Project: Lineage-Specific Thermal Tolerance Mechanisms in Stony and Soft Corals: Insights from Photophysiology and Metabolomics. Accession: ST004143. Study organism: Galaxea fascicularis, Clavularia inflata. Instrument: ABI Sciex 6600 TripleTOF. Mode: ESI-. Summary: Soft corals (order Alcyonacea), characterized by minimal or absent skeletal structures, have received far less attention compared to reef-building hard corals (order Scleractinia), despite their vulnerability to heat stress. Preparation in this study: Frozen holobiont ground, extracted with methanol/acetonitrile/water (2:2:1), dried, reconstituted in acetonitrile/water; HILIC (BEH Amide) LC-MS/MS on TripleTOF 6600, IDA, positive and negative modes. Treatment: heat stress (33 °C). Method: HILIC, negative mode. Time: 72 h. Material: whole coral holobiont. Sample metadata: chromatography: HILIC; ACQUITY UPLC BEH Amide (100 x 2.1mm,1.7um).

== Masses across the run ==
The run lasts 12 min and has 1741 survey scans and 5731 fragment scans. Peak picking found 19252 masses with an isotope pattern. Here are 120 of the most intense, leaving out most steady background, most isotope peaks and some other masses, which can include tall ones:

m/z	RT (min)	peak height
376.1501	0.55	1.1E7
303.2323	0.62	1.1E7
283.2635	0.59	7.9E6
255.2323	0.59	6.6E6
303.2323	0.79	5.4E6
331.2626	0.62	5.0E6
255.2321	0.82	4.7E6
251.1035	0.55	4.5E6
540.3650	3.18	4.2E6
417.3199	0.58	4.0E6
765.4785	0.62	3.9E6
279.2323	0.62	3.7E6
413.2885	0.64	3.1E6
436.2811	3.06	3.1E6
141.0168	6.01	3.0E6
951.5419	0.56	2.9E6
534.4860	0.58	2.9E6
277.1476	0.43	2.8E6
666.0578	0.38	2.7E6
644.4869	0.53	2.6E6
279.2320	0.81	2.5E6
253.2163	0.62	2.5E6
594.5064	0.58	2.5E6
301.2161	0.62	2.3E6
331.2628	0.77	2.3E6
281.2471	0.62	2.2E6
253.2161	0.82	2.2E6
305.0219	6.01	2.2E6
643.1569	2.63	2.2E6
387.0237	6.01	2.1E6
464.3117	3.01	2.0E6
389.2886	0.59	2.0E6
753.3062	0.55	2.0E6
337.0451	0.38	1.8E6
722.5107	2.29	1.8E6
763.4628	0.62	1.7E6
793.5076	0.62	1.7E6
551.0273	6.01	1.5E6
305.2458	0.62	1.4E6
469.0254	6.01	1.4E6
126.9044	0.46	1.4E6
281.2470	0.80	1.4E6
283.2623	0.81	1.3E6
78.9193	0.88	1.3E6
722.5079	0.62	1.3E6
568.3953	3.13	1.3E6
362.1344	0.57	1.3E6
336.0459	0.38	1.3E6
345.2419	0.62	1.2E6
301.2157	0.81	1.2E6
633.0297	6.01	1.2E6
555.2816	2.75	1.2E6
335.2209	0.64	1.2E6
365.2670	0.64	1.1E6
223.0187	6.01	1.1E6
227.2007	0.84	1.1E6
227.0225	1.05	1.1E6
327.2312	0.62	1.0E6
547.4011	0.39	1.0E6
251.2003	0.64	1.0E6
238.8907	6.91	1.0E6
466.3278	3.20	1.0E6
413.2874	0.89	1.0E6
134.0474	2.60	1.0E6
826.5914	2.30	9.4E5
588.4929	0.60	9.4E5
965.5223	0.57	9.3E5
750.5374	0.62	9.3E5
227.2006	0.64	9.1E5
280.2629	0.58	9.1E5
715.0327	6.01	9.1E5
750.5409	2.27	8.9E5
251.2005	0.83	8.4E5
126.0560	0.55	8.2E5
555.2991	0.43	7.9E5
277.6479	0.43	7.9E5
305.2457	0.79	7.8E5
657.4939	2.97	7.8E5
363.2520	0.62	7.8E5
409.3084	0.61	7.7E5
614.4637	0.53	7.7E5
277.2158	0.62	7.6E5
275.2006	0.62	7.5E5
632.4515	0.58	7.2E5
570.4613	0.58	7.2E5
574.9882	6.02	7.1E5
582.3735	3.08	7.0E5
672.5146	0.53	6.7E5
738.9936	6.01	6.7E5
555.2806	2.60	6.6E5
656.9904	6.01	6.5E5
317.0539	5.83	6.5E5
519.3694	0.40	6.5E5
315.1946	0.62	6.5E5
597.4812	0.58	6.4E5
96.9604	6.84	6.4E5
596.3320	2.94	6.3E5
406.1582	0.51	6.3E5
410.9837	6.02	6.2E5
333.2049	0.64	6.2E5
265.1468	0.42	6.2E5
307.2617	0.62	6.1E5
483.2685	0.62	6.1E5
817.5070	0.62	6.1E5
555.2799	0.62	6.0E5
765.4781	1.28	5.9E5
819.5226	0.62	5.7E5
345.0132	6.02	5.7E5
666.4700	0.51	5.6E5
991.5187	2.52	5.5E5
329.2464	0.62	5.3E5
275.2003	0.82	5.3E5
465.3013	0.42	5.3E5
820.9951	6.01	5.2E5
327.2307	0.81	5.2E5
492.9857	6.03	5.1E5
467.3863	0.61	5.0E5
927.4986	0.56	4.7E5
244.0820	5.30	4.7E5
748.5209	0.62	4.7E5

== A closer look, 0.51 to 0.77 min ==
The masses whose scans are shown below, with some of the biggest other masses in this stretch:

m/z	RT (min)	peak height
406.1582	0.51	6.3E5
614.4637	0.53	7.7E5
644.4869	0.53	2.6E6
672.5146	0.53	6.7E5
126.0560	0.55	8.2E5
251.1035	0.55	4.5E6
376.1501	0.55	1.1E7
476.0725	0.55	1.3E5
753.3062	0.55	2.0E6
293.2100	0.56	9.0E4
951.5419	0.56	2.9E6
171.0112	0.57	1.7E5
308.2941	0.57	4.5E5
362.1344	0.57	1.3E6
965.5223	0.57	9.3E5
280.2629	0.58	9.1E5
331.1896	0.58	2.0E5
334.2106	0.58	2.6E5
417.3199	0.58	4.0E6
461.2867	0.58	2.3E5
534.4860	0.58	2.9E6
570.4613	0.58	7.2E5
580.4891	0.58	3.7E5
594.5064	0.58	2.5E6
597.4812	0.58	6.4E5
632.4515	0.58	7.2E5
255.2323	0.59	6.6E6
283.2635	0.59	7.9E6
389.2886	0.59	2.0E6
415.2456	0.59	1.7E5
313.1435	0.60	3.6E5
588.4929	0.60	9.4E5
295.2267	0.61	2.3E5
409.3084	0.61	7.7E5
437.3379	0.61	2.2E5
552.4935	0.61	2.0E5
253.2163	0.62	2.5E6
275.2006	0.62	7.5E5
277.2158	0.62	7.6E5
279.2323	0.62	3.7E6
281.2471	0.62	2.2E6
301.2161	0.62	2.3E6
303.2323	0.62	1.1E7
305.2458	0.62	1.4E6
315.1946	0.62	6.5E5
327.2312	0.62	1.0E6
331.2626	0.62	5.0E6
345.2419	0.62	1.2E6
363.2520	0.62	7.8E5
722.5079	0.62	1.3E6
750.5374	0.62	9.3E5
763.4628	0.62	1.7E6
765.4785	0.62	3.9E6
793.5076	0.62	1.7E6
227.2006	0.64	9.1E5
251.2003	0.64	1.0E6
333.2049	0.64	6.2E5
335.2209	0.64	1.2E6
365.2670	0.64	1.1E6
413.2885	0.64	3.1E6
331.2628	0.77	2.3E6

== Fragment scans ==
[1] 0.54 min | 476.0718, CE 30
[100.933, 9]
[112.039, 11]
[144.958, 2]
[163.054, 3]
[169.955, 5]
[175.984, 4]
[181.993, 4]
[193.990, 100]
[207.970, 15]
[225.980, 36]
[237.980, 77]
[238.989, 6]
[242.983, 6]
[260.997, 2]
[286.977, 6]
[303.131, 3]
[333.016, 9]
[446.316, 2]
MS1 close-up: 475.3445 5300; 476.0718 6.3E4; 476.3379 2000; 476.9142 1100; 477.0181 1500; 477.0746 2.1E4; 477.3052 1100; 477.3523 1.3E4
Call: Formula candidates: C14H22NO15S-, score 0.11.

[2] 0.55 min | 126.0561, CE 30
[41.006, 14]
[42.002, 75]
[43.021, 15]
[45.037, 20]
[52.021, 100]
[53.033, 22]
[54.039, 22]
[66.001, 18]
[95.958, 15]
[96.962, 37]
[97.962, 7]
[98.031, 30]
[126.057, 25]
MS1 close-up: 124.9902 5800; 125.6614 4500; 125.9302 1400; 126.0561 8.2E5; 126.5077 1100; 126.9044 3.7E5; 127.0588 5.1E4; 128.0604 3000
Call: The ion is C6H8NO2-. A better scan would help confirm this. Some main peaks are unassigned, so the spectrum may be mixed.

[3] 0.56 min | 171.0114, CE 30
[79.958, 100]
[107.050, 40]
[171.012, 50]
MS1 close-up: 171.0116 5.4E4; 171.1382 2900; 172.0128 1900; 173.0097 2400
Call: [M-H]- of C7H8O3S, probably p-Toluenesulfonic acid, Cc1ccc(S(=O)(=O)O)cc1. Likely class: Benzene and substituted derivatives.
Chance of each structure for C7H8O3S [M-H]-:
- p-Toluenesulfonic acid, Cc1ccc(S(=O)(=O)O)cc1 0.80
- 2-Methylbenzenesulfonic acid, Cc1ccccc1S(=O)(=O)O 0.09
- none of these 0.11

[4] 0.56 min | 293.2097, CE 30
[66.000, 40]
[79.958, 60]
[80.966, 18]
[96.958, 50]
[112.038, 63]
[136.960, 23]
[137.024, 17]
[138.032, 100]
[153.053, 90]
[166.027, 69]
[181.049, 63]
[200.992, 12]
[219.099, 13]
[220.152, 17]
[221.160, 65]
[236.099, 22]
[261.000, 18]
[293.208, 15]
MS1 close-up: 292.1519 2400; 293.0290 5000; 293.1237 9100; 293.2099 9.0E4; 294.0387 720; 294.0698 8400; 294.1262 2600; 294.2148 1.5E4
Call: Ion formula probably C18H29O3-. This ion alone may not settle the call. Some main peaks are unassigned, so the spectrum may be mixed.

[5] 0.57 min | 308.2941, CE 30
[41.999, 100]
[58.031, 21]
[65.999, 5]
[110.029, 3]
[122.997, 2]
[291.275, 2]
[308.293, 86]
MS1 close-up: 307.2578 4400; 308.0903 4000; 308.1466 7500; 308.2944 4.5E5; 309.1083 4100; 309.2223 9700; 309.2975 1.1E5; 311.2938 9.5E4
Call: The ion is C20H38NO-. Possibly formed in the source.

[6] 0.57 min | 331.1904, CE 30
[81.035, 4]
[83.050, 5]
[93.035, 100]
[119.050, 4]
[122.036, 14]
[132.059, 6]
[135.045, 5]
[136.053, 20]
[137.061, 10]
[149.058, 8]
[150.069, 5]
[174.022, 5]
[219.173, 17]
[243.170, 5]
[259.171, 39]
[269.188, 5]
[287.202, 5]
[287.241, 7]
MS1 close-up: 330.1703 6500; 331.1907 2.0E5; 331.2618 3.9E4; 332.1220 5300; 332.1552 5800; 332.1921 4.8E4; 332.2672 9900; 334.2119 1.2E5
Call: Ion formula probably C20H27O4-.

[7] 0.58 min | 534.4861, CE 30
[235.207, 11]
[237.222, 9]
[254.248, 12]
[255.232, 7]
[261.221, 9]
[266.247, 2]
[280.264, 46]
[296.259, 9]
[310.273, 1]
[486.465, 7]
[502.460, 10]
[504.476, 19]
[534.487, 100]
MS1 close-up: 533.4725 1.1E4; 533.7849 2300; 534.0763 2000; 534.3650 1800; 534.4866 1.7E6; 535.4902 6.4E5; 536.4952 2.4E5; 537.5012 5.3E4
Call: The ion is C34H64NO3-. Likely class: Sphingolipids.

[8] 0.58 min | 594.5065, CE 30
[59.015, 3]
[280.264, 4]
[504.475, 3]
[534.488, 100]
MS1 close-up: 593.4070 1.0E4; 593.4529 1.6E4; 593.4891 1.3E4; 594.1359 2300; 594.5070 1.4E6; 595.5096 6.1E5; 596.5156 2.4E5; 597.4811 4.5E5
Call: Elutes with scan 7, and together they fit one molecule, C34H65NO3, as [M-H]- there and [M+CH3COO]- here. So this ion is probably C36H68NO5-.

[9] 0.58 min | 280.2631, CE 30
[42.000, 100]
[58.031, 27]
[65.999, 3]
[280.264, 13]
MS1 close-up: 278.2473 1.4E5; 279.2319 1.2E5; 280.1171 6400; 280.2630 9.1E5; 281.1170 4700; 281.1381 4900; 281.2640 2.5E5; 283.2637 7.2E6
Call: Appears at about the same time as scan 7, which has this ion among its fragments, so it may be a piece broken off in the ion source. From this scan alone: Ion formula probably C18H34NO-. Possibly formed in the source. Some main peaks are unassigned, so the spectrum may be mixed.

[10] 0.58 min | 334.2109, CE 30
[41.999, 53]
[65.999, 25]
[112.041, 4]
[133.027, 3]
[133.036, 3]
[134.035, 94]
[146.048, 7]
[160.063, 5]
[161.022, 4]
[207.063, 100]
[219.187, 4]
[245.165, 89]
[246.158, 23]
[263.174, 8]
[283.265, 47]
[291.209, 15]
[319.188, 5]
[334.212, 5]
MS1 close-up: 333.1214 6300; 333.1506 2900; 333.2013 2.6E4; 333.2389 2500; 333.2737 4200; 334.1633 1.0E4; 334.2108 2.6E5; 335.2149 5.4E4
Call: The ion is C20H29O4-. What was isolated is the M+1 isotope of that ion.

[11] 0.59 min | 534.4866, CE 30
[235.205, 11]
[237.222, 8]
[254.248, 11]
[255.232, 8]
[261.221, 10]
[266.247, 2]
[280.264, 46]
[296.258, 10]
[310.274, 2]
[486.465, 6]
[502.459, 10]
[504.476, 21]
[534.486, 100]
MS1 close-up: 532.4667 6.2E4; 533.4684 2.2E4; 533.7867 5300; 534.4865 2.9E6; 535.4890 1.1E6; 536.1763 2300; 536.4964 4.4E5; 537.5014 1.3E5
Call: The ion is C34H64NO3-. Likely class: Sphingolipids.

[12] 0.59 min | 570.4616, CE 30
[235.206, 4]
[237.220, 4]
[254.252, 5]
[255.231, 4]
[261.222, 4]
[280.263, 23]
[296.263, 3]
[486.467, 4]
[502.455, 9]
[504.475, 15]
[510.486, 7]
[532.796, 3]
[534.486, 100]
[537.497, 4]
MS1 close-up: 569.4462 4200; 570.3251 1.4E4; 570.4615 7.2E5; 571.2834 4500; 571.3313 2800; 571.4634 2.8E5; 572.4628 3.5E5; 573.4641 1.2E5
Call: Comes out with scan 7, and together they fit one molecule, C34H65NO3, as [M-H]- there and [M+Cl]- here. So this ion is probably C34H65ClNO3-.

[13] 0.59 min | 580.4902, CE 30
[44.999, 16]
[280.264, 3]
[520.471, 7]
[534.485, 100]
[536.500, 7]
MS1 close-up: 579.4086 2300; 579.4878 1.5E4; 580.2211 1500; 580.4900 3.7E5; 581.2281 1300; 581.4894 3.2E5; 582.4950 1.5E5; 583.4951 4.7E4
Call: Elutes with scan 12, and together they fit one molecule, C34H65NO3, as [M+Cl]- there and [M+HCOO]- here. Going by this scan only: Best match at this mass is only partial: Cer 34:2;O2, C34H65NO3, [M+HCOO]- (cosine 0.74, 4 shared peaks). Mass differences fit CH2O2 to 534.485.

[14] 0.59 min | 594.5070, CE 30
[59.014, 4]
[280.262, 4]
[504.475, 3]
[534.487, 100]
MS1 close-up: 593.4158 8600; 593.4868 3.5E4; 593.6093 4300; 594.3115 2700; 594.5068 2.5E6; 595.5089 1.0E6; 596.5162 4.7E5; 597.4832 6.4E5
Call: Appears at about the same time as scan 12, and the two masses fit one molecule, C34H65NO3, as [M+Cl]- there and [M+CH3COO]- here. So this ion is probably C36H68NO5-.

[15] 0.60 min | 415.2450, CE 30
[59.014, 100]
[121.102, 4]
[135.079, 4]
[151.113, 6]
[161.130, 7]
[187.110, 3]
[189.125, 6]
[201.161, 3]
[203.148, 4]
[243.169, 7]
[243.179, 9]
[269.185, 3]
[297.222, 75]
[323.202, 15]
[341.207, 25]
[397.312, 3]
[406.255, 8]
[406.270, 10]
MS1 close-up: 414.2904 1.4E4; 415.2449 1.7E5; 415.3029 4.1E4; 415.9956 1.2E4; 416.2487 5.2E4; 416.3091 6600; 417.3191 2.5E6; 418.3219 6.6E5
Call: Probably FA 22:4;O, C22H36O3, as [M-H+HCOONa]-. This ion alone may not settle the call.

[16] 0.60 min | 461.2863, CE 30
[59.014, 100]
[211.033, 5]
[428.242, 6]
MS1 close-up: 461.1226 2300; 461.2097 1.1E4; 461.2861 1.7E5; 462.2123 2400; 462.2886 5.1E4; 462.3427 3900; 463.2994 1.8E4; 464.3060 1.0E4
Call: Formula candidates: C22H41N2O8-, score 0.10. Small ions: 59.014 C2H3O2-.

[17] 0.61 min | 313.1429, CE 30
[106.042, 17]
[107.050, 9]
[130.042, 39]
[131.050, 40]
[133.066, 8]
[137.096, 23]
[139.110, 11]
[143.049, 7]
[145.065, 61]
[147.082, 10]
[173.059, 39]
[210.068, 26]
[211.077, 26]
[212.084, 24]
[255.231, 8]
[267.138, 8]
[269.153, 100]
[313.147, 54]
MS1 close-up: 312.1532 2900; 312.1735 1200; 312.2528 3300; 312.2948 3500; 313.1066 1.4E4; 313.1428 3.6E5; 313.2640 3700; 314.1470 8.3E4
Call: Assigned product ions: 269.153 C18H21O2-, 173.059 C11H9O2-, 145.065 C10H9O-, 131.050 C9H7O-. The ion is C19H21O4-.

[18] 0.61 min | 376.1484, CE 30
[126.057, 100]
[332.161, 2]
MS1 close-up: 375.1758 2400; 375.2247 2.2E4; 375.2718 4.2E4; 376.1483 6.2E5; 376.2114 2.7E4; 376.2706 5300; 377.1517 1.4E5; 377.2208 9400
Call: Formula candidates: C18H22N3O6-, score 0.60. Top candidate: [M-H]- of C18H23N3O6.

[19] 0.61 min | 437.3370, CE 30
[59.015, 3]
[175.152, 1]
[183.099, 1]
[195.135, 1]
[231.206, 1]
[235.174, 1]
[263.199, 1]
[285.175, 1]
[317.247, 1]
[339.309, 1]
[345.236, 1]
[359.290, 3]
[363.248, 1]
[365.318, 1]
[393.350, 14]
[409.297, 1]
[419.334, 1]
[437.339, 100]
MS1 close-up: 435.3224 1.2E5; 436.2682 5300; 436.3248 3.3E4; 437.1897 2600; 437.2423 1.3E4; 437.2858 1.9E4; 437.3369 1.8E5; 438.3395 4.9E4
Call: Probably FA 30:7, C30H46O2, as [M-H]-. A better scan would help confirm this.

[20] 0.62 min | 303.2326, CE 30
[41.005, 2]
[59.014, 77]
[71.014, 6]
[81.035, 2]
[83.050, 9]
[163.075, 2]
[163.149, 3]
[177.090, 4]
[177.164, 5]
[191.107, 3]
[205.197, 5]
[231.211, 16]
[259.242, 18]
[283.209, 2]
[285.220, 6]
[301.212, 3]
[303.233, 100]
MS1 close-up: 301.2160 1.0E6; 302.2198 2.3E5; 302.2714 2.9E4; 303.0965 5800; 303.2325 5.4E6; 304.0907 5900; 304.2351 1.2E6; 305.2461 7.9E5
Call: Tentative: FA 20:4 (C20H32O2, [M-H]-). Double-bond position and branching are not determined. Compound class: fatty acid.

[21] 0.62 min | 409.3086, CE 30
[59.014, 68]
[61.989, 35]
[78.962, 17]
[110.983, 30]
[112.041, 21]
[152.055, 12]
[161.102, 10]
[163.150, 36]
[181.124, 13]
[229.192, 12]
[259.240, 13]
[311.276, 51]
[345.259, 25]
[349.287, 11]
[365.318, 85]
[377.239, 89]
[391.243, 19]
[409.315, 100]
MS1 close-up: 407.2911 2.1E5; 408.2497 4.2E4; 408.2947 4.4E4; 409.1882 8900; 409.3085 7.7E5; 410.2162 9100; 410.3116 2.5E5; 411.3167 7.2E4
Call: Ion formula probably C28H41O2-. A better scan would help confirm this.

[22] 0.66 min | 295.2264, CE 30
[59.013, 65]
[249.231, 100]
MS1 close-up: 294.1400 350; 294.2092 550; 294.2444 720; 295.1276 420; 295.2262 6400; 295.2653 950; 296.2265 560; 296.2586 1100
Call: The ion is C18H31O3-. This ion alone may not settle the call.

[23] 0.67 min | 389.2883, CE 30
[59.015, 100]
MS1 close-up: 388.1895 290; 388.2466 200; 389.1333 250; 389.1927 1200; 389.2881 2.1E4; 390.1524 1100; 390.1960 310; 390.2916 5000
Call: Ion formula probably C21H41O6-. A better scan would help confirm this.

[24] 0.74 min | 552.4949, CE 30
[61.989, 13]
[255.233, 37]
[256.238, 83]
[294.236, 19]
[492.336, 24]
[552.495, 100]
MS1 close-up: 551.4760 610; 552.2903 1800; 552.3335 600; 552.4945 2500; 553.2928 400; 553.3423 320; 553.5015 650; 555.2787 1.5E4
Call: Formula candidates: C34H66NO4-, score 0.76. The spectrum may be mixed.

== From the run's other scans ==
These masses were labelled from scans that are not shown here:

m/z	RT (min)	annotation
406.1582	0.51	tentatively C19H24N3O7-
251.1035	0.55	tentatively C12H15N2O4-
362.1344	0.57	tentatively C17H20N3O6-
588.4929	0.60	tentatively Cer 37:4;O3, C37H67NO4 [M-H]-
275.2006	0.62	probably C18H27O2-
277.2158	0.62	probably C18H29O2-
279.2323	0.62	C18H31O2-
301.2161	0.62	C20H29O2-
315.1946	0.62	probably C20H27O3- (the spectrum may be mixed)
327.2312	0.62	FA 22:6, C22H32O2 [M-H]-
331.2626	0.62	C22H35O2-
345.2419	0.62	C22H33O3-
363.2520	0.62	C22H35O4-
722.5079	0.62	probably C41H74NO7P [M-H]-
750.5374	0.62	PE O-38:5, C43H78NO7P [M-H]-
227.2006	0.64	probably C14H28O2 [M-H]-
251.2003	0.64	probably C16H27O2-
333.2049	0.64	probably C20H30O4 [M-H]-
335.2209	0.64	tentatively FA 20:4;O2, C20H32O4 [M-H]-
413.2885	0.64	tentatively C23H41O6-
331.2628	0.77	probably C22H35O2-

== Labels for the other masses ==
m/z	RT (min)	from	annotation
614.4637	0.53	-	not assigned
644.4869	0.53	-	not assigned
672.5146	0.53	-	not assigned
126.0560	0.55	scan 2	probably C6H8NO2- (the spectrum may be mixed)
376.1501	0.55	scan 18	not assigned
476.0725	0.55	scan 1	not assigned
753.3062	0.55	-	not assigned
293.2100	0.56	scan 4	tentatively C18H29O3- (the spectrum may be mixed)
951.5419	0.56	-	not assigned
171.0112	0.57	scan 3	likely p-Toluenesulfonic acid, C7H8O3S [M-H]-, usually a lab contaminant
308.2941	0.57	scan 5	probably C20H38NO-
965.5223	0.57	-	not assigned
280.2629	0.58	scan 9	tentatively C18H34NO- (the spectrum may be mixed)
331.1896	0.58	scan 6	tentatively C20H27O4-
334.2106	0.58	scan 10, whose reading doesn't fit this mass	not assigned
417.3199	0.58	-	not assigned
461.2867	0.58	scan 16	not assigned
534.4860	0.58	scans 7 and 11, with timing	probably [M-H]- of the molecule that gives 594.5064 (C34H65NO3)
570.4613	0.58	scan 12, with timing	probably [M+Cl]- of the molecule that gives 594.5064 (C34H65NO3)
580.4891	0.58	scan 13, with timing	probably [M+HCOO]- of the molecule that gives 594.5064 (C34H65NO3)
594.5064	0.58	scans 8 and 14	probably C34H65NO3 [M+CH3COO]-
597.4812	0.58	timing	probably [M+NO3]- of the molecule that gives 594.5064 (C34H65NO3)
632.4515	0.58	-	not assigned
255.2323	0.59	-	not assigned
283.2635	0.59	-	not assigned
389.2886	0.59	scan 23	tentatively C21H41O6-
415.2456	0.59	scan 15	likely FA 22:4;O, C22H36O3 [M-H+HCOONa]-
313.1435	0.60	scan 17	C19H21O4-
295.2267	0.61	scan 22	probably C18H31O3-
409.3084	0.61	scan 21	tentatively C28H41O2-
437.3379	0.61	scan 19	likely FA 30:7, C30H46O2 [M-H]-
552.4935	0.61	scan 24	not assigned
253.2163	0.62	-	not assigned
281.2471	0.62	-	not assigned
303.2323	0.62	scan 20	tentatively FA 20:4 or an isomer, C20H32O2 [M-H]-
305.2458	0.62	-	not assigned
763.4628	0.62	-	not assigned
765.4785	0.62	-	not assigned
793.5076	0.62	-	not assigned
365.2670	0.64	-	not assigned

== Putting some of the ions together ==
- At 0.58 min, 5 masses probably come from one molecule, C34H65NO3: 594.5064 [M+CH3COO]-, 534.4860 [M-H]-, 580.4891 [M+HCOO]-, 570.4613 [M+Cl]- and 597.4812 [M+NO3]-.